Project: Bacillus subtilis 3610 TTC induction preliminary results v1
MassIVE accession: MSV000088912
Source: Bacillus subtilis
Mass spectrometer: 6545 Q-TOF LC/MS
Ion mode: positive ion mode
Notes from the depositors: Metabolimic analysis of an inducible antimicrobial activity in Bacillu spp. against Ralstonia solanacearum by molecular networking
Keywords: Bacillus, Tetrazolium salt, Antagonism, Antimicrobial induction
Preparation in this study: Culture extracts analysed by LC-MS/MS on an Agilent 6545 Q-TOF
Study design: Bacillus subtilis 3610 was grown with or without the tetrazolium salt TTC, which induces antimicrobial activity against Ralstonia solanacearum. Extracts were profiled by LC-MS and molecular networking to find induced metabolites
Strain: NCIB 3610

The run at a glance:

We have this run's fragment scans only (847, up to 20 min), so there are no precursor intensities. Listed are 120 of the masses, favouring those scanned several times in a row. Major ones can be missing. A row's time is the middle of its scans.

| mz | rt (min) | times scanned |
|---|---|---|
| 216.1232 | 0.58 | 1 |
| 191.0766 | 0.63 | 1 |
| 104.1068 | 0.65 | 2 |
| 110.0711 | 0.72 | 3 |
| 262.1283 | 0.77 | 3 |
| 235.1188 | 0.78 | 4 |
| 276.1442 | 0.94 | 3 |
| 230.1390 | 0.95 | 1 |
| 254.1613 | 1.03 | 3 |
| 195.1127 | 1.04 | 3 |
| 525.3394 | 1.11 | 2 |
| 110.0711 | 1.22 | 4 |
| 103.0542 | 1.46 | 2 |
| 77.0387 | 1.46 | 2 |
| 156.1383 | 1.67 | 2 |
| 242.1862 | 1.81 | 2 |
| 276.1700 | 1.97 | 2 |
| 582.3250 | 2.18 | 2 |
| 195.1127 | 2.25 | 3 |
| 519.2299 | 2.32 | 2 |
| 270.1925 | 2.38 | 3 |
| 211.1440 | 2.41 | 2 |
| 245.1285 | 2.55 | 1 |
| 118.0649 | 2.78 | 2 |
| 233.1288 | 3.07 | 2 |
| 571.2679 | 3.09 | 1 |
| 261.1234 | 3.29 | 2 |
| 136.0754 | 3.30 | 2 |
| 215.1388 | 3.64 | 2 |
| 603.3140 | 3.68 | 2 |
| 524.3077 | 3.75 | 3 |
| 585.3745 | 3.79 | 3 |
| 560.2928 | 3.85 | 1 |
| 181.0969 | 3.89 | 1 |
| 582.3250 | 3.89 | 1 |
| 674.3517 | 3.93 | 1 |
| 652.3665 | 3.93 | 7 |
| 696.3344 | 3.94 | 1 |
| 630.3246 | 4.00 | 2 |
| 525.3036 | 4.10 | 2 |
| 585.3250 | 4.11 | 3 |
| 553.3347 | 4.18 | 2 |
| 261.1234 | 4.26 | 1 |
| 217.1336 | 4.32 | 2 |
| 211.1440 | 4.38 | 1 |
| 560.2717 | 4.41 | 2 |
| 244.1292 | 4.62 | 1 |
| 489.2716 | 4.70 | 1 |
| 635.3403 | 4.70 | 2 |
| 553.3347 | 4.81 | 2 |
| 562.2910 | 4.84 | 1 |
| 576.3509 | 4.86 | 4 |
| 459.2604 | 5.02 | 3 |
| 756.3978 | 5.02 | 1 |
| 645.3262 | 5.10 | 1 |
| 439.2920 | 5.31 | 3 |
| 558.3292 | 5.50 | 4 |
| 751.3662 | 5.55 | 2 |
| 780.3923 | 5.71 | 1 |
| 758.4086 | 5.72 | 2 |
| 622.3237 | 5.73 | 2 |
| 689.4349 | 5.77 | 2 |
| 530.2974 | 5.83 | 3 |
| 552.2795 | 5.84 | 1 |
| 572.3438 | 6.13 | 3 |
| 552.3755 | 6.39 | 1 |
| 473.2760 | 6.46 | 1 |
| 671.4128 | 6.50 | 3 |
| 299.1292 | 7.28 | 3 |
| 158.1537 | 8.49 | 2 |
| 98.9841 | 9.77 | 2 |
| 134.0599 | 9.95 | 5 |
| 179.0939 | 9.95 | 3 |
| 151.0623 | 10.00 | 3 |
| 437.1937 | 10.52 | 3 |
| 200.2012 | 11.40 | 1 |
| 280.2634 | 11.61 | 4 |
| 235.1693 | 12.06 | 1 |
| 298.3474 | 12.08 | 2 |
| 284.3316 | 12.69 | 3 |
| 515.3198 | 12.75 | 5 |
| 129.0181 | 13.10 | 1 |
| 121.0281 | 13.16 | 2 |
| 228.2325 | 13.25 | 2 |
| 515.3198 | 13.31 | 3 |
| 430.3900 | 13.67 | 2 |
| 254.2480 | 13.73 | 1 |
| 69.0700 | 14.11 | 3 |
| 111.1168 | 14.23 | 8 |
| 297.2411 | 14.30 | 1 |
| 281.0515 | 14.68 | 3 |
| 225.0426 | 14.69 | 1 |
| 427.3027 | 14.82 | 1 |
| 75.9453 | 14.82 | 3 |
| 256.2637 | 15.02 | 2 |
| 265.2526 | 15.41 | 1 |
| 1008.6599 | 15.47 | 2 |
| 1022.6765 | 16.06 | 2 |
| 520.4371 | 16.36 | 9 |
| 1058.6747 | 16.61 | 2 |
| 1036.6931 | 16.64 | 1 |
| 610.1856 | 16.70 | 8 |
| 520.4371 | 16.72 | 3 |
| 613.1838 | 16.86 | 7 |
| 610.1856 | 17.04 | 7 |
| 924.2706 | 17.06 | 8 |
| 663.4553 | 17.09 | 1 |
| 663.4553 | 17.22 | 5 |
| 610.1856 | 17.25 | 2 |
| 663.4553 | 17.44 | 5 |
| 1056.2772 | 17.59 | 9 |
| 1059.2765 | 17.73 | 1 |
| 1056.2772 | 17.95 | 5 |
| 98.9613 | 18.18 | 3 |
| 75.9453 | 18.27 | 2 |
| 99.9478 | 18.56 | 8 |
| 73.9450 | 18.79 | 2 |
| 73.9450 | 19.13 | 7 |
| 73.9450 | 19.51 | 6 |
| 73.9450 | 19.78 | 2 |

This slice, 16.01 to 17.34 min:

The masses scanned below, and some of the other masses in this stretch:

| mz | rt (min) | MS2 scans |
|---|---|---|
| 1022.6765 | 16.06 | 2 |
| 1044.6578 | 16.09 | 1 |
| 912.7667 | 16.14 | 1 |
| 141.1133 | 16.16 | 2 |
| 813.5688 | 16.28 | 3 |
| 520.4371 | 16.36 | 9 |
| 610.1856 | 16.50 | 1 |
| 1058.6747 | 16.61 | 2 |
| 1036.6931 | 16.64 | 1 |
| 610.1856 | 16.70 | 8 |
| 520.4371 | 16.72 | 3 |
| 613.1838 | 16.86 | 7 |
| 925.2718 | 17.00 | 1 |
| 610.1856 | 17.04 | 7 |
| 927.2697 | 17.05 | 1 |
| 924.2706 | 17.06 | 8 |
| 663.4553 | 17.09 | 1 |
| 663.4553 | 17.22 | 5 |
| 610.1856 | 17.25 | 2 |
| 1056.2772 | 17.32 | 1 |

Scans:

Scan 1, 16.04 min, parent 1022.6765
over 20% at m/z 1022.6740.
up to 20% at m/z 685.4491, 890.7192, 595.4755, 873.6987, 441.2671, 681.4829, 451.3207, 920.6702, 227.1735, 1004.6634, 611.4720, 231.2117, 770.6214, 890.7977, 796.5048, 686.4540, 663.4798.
Tentative composition C52H92N7O13+. Likely class: Peptidomimetics.
Structure candidates for C52H91N7O13 [M+H]+, most likely first: 0.18 Surfactin B, CC(C)CCCCCCCCC1CC(=O)NC(CCC(=O)O)C(=O)NC(CC(C)C)C(=O)NC(CC(C)C)C(=O)NC(C(C)C)C(=O)NC(CC(=O)O)C(=O)NC(CC(C)C)C(=O)NC(CC(C)C)C(=O)O1; 0.11 Surfactin, CCCCCCCCCCCC1CC(=O)NC(CCC(=O)O)C(=O)NC(CC(C)C)C(=O)NC(CC(C)C)C(=O)NC(C(C)C)C(=O)NC(CC(=O)O)C(=O)NC(CC(C)C)C(=O)NC(CC(C)C)C(=O)O1; 0.71 none of these
Annotated peaks: 231.2117 C17H27+; 873.6987 C49H91N7O6+•; 920.6702 C50H90N5O10+; 1004.6634 C52H90N7O12+; 1022.6740 C52H92N7O13+ (precursor)

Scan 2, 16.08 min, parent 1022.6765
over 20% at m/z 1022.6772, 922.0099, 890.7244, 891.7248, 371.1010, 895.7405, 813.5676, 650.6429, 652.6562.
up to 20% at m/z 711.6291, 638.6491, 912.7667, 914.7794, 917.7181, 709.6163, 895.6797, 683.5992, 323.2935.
Tentative composition C52H92N7O13+. This scan alone may not settle the call.
Annotated peaks: 638.6491 C44H82N2+•; 1022.6772 C52H92N7O13+ (precursor)

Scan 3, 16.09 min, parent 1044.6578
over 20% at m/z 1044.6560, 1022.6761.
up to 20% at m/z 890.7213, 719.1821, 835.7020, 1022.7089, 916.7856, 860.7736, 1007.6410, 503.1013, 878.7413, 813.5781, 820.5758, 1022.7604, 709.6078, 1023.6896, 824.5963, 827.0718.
Tentative composition C52H91N7NaO13+. This ion alone may not settle the call.

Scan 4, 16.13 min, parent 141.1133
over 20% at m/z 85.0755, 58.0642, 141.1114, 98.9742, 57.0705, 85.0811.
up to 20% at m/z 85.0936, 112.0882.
Ion C6H13N4+, likely [M+H]+ of C6H12N4; structure open.
Annotated peaks: 57.0705 C4H9+; 58.0642 C3H8N+; 85.0755 C4H9N2+

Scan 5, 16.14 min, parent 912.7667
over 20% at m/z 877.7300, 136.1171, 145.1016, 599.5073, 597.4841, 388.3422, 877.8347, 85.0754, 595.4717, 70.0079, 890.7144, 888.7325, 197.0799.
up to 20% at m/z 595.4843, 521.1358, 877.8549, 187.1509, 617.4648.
Neutral losses: H2O + NH3 to 877.7300.

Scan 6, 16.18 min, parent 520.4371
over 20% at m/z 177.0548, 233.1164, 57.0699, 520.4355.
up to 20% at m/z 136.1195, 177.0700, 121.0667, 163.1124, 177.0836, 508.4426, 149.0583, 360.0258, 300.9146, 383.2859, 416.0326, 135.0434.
Ion C32H58NO4+, likely [M+NH4]+ of C32H54O4; structure open.
Annotated peaks: 57.0699 C4H9+; 135.0434 C8H7O2+; 163.1124 C11H15O+; 177.0548 C10H9O3+; 177.0700 C14H9+; 233.1164 C14H17O3+; 520.4355 C32H58NO4+ (precursor)

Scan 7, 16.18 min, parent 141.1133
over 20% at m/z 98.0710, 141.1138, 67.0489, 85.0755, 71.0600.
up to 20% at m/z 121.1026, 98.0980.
[M+H]+ of C6H12N4; best candidate, uncertain: Methenamine, C1N2CN3CN1CN(C2)C3.
Structure candidates for C6H12N4 [M+H]+, most likely first: 0.56 Methenamine, C1N2CN3CN1CN(C2)C3; 0.44 none of these
Annotated peaks: 71.0600 C3H7N2+; 85.0755 C4H9N2+; 98.0710 C4H8N3+; 141.1138 C6H13N4+ (precursor)

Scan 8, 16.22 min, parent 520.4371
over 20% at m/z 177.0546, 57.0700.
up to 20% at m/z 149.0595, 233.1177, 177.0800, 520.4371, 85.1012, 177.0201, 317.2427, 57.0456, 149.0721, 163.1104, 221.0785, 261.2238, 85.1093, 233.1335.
Ion C32H58NO4+, likely [M+NH4]+ of C32H54O4; structure open.
Annotated peaks: 57.0700 C4H9+; 85.1012 C6H13+; 149.0595 C9H9O2+; 177.0546 C10H9O3+; 233.1177 C14H17O3+; 520.4371 C32H58NO4+ (precursor)

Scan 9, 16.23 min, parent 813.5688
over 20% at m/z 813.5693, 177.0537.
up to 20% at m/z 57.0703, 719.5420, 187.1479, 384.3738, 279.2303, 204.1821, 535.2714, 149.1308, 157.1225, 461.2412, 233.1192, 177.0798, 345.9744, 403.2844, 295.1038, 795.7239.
No confident match or formula.

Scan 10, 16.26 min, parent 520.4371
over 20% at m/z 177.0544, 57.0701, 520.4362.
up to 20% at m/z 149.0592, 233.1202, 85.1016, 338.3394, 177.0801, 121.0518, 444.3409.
Ion C32H58NO4+, likely [M+NH4]+ of C32H54O4; structure open.
Annotated peaks: 57.0701 C4H9+; 85.1016 C6H13+; 149.0592 C9H9O2+; 177.0544 C10H9O3+; 338.3394 C22H44NO+; 520.4362 C32H58NO4+ (precursor)

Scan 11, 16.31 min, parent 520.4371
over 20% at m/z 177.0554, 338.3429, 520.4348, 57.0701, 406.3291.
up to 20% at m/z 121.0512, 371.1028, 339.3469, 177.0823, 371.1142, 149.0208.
Composition C32H58NO4+; not identified further. This scan alone may not settle the call.
Annotated peaks: 57.0701 C4H9+; 177.0554 C10H9O3+; 338.3429 C22H44NO+; 406.3291 C25H44NO3+; 520.4348 C32H58NO4+ (precursor)

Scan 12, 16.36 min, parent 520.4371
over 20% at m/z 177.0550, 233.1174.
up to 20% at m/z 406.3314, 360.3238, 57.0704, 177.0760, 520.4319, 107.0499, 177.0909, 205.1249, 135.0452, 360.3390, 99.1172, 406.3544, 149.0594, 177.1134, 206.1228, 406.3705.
Ion C32H58NO4+, likely [M+NH4]+ of C32H54O4; structure open.
Annotated peaks: 57.0704 C4H9+; 99.1172 C7H15+; 107.0499 C7H7O+; 177.0550 C10H9O3+; 177.0909 C11H13O2+; 233.1174 C14H17O3+; 406.3314 C25H44NO3+; 520.4319 C32H58NO4+ (precursor)

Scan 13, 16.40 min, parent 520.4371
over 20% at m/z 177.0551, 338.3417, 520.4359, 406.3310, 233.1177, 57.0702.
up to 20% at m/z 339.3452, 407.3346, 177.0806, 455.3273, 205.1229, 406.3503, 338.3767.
Composition C32H58NO4+; not identified further. This scan alone may not settle the call.
Annotated peaks: 57.0702 C4H9+; 177.0551 C10H9O3+; 205.1229 C13H17O2+; 233.1177 C14H17O3+; 338.3417 C22H44NO+; 338.3767 C23H48N+; 406.3310 C25H44NO3+; 520.4359 C32H58NO4+ (precursor)

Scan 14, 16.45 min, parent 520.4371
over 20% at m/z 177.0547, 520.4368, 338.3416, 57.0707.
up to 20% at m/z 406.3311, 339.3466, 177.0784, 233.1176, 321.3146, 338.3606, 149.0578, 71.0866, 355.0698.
Composition C32H58NO4+; not identified further.
Annotated peaks: 57.0707 C4H9+; 177.0547 C10H9O3+; 233.1176 C14H17O3+; 321.3146 C22H41O+; 338.3416 C22H44NO+; 406.3311 C25H44NO3+; 520.4368 C32H58NO4+ (precursor)

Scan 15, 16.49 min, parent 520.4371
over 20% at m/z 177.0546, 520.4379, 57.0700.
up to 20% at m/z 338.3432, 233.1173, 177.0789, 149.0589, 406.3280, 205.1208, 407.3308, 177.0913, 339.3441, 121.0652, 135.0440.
Ion C32H58NO4+, likely [M+NH4]+ of C32H54O4; structure open.
Annotated peaks: 57.0700 C4H9+; 149.0589 C9H9O2+; 177.0546 C10H9O3+; 177.0913 C11H13O2+; 233.1173 C14H17O3+; 338.3432 C22H44NO+; 407.3308 C29H43O+; 520.4379 C32H58NO4+ (precursor)

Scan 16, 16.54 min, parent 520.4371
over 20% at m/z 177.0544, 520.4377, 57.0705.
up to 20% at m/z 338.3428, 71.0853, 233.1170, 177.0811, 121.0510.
Ion C32H58NO4+, likely [M+NH4]+ of C32H54O4; structure open.
Annotated peaks: 57.0705 C4H9+; 71.0853 C5H11+; 177.0544 C10H9O3+; 233.1170 C14H17O3+; 338.3428 C22H44NO+; 520.4377 C32H58NO4+ (precursor)

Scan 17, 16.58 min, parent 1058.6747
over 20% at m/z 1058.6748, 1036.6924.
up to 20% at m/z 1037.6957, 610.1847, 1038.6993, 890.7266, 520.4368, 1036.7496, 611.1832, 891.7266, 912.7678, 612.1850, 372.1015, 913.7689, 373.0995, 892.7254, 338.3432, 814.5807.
Composition C53H93N7NaO13+; not identified further. This ion alone may not settle the call.

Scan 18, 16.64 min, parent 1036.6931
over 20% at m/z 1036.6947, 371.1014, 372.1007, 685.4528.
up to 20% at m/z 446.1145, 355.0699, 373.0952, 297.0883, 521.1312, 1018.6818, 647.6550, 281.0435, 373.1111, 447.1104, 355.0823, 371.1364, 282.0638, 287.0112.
Tentative composition C53H94N7O13+. Likely class: Peptidomimetics.
Structure candidates for C53H93N7O13 [M+H]+, most likely first: 0.24 Surfactin C, CC(C)CCCCCCCCCC1CC(O)=NC(CCC(=O)O)C(O)=NC(CC(C)C)C(O)=NC(CC(C)C)C(O)=NC(C(C)C)C(O)=NC(CC(=O)O)C(O)=NC(CC(C)C)C(O)=NC(CC(C)C)C(=O)O1; 0.76 none of these
Annotated peaks: 281.0435 C16H9O5+; 287.0112 C4H7N4O11+; 647.6550 C41H83N4O+; 1018.6818 C53H92N7O12+; 1036.6947 C53H94N7O13+ (precursor)

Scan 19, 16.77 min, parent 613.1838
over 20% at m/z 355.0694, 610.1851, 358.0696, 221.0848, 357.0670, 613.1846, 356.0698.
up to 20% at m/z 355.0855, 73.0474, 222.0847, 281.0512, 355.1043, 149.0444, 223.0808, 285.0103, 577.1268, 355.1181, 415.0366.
Reads as siloxane background ion.

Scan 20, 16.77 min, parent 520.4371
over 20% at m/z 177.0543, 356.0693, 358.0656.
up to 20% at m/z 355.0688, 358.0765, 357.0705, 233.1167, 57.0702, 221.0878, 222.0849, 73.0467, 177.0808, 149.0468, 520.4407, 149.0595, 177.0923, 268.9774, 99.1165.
Tentative composition C32H58NO4+.
Structure candidates for C32H54O4 [M+NH4]+, most likely first: 0.38 Docosyl trans-ferulate, CCCCCCCCCCCCCCCCCCCCCCOC(=O)C=Cc1ccc(O)c(OC)c1; 0.62 none of these
Annotated peaks: 57.0702 C4H9+; 99.1165 C7H15+; 149.0595 C9H9O2+; 177.0543 C10H9O3+; 233.1167 C14H17O3+; 520.4407 C32H58NO4+ (precursor)

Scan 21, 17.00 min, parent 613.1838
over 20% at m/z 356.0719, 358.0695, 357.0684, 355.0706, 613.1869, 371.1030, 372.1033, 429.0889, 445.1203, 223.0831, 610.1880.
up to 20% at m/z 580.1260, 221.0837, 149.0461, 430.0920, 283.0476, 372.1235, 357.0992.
Reads as siloxane background ion. This scan alone may not settle the call.

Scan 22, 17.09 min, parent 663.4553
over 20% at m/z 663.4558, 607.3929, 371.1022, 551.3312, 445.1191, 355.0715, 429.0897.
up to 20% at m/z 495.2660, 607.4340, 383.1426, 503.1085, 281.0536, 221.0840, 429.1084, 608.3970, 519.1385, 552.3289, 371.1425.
Ion C42H64O4P+, likely [M+H]+ of C42H63O4P; structure open.

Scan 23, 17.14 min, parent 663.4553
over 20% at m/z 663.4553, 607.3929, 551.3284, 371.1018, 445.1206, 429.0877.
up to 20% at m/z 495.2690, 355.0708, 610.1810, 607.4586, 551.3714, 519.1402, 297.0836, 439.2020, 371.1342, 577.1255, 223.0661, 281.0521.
Ion C42H64O4P+, likely [M+H]+ of C42H63O4P; structure open. Likely class: Organic phosphoric acids and derivatives.
Structure candidates for C42H63O4P [M+H]+, most likely first: 0.17 Tris(2,4-di-tert-butylphenyl)phosphate, CC(C)(C)c1ccc(OP(=O)(Oc2ccc(C(C)(C)C)cc2C(C)(C)C)Oc2ccc(C(C)(C)C)cc2C(C)(C)C)c(C(C)(C)C)c1; 0.03 tris(3,4-ditert-butylphenyl) phosphate, CC(C)(C)c1ccc(OP(=O)(Oc2ccc(C(C)(C)C)c(C(C)(C)C)c2)Oc2ccc(C(C)(C)C)c(C(C)(C)C)c2)cc1C(C)(C)C; 0.80 none of these
Annotated peaks: 439.2020 C26H32O4P+; 551.3284 C34H48O4P+; 607.3929 C38H56O4P+; 663.4553 C42H64O4P+ (precursor)

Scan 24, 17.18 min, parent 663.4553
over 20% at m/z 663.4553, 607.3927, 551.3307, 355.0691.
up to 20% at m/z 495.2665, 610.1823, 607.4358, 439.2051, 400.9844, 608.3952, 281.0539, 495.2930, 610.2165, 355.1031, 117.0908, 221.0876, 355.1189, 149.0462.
Ion C42H64O4P+, likely [M+H]+ of C42H63O4P; structure open. Likely class: Organic phosphoric acids and derivatives.
Structure candidates for C42H63O4P [M+H]+, most likely first: 0.43 Tris(2,4-di-tert-butylphenyl)phosphate, CC(C)(C)c1ccc(OP(=O)(Oc2ccc(C(C)(C)C)cc2C(C)(C)C)Oc2ccc(C(C)(C)C)cc2C(C)(C)C)c(C(C)(C)C)c1; 0.03 CC(C)(C)c1cc(OP(=O)(Oc2ccc(C(C)(C)C)cc2C(C)(C)C)Oc2ccc(C(C)(C)C)cc2C(C)(C)C)cc(C(C)(C)C)c1; 0.54 none of these
Annotated peaks: 439.2051 C26H32O4P+; 495.2665 C30H40O4P+; 551.3307 C34H48O4P+; 607.3927 C38H56O4P+; 663.4553 C42H64O4P+ (precursor)

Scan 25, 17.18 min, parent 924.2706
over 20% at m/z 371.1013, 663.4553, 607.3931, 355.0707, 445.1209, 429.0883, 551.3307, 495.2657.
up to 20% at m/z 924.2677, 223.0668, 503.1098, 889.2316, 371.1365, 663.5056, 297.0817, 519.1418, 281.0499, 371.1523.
Reads as siloxane background ion. This scan alone may not settle the call.

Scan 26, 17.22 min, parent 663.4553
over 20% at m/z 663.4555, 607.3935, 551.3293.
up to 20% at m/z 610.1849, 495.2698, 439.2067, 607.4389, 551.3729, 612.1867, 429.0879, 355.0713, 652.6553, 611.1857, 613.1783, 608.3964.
[M+H]+ of C42H63O4P; a weak lead is Tris(2,4-di-tert-butylphenyl)phosphate, CC(C)(C)c1ccc(OP(=O)(Oc2ccc(C(C)(C)C)cc2C(C)(C)C)Oc2ccc(C(C)(C)C)cc2C(C)(C)C)c(C(C)(C)C)c1 or something close to it. This scan alone may not settle the call.
Structure candidates for C42H63O4P [M+H]+, most likely first: 0.39 Tris(2,4-di-tert-butylphenyl)phosphate, CC(C)(C)c1ccc(OP(=O)(Oc2ccc(C(C)(C)C)cc2C(C)(C)C)Oc2ccc(C(C)(C)C)cc2C(C)(C)C)c(C(C)(C)C)c1; 0.03 tris(2,5-ditert-butylphenyl) phosphate, CC(C)(C)c1ccc(C(C)(C)C)c(OP(=O)(Oc2cc(C(C)(C)C)ccc2C(C)(C)C)Oc2cc(C(C)(C)C)ccc2C(C)(C)C)c1; 0.58 none of these
Annotated peaks: 551.3293 C34H48O4P+; 607.3935 C38H56O4P+; 663.4555 C42H64O4P+ (precursor)

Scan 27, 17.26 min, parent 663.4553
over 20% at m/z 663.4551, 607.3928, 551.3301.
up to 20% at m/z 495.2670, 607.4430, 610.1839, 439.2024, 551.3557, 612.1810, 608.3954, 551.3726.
Likely Tris(2,4-di-tert-butylphenyl)phosphate, CC(C)(C)c1ccc(OP(=O)(Oc2ccc(C(C)(C)C)cc2C(C)(C)C)Oc2ccc(C(C)(C)C)cc2C(C)(C)C)c(C(C)(C)C)c1 (C42H63O4P, [M+H]+). Likely class: Organic phosphoric acids and derivatives.
Structure candidates for C42H63O4P [M+H]+, most likely first: 0.76 Tris(2,4-di-tert-butylphenyl)phosphate, CC(C)(C)c1ccc(OP(=O)(Oc2ccc(C(C)(C)C)cc2C(C)(C)C)Oc2ccc(C(C)(C)C)cc2C(C)(C)C)c(C(C)(C)C)c1; 0.24 none of these
Annotated peaks: 439.2024 C26H32O4P+; 495.2670 C30H40O4P+; 551.3301 C34H48O4P+; 607.3928 C38H56O4P+; 663.4551 C42H64O4P+ (precursor)

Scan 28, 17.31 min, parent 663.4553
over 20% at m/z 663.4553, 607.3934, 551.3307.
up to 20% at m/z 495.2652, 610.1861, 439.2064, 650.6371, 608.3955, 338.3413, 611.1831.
Likely Tris(2,4-di-tert-butylphenyl)phosphate, CC(C)(C)c1ccc(OP(=O)(Oc2ccc(C(C)(C)C)cc2C(C)(C)C)Oc2ccc(C(C)(C)C)cc2C(C)(C)C)c(C(C)(C)C)c1 (C42H63O4P, [M+H]+). Likely class: Organic phosphoric acids and derivatives.
Structure candidates for C42H63O4P [M+H]+, most likely first: 0.76 Tris(2,4-di-tert-butylphenyl)phosphate, CC(C)(C)c1ccc(OP(=O)(Oc2ccc(C(C)(C)C)cc2C(C)(C)C)Oc2ccc(C(C)(C)C)cc2C(C)(C)C)c(C(C)(C)C)c1; 0.24 none of these
Annotated peaks: 495.2652 C30H40O4P+; 551.3307 C34H48O4P+; 607.3934 C38H56O4P+; 663.4553 C42H64O4P+ (precursor)

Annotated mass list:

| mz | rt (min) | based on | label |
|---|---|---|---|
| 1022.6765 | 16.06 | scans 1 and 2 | tentatively C52H92N7O13+ |
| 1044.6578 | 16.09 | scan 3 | tentatively C52H91N7NaO13+ |
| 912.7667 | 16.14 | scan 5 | not assigned |
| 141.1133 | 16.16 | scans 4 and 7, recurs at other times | tentatively Methenamine, C6H12N4 [M+H]+, usually a lab contaminant (perhaps background, or a peak's tail) |
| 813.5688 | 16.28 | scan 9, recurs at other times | not assigned (perhaps background, or a peak's tail) |
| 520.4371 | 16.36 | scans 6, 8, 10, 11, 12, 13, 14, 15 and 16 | probably C32H54O4 [M+NH4]+ |
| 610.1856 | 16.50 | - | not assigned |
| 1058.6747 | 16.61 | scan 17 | probably C53H93N7NaO13+ |
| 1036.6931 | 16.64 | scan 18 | tentatively C53H94N7O13+ |
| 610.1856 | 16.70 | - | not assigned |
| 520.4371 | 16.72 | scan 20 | tentatively C32H58NO4+ |
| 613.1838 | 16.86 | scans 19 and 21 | probably a siloxane background ion |
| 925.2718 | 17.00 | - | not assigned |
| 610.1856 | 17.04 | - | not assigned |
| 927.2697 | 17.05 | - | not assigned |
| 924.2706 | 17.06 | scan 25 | probably a siloxane background ion |
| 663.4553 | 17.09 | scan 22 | probably C42H63O4P [M+H]+ |
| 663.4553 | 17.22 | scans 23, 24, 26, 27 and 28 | likely Tris(2,4-di-tert-butylphenyl)phosphate, C42H63O4P [M+H]+, usually a lab contaminant |
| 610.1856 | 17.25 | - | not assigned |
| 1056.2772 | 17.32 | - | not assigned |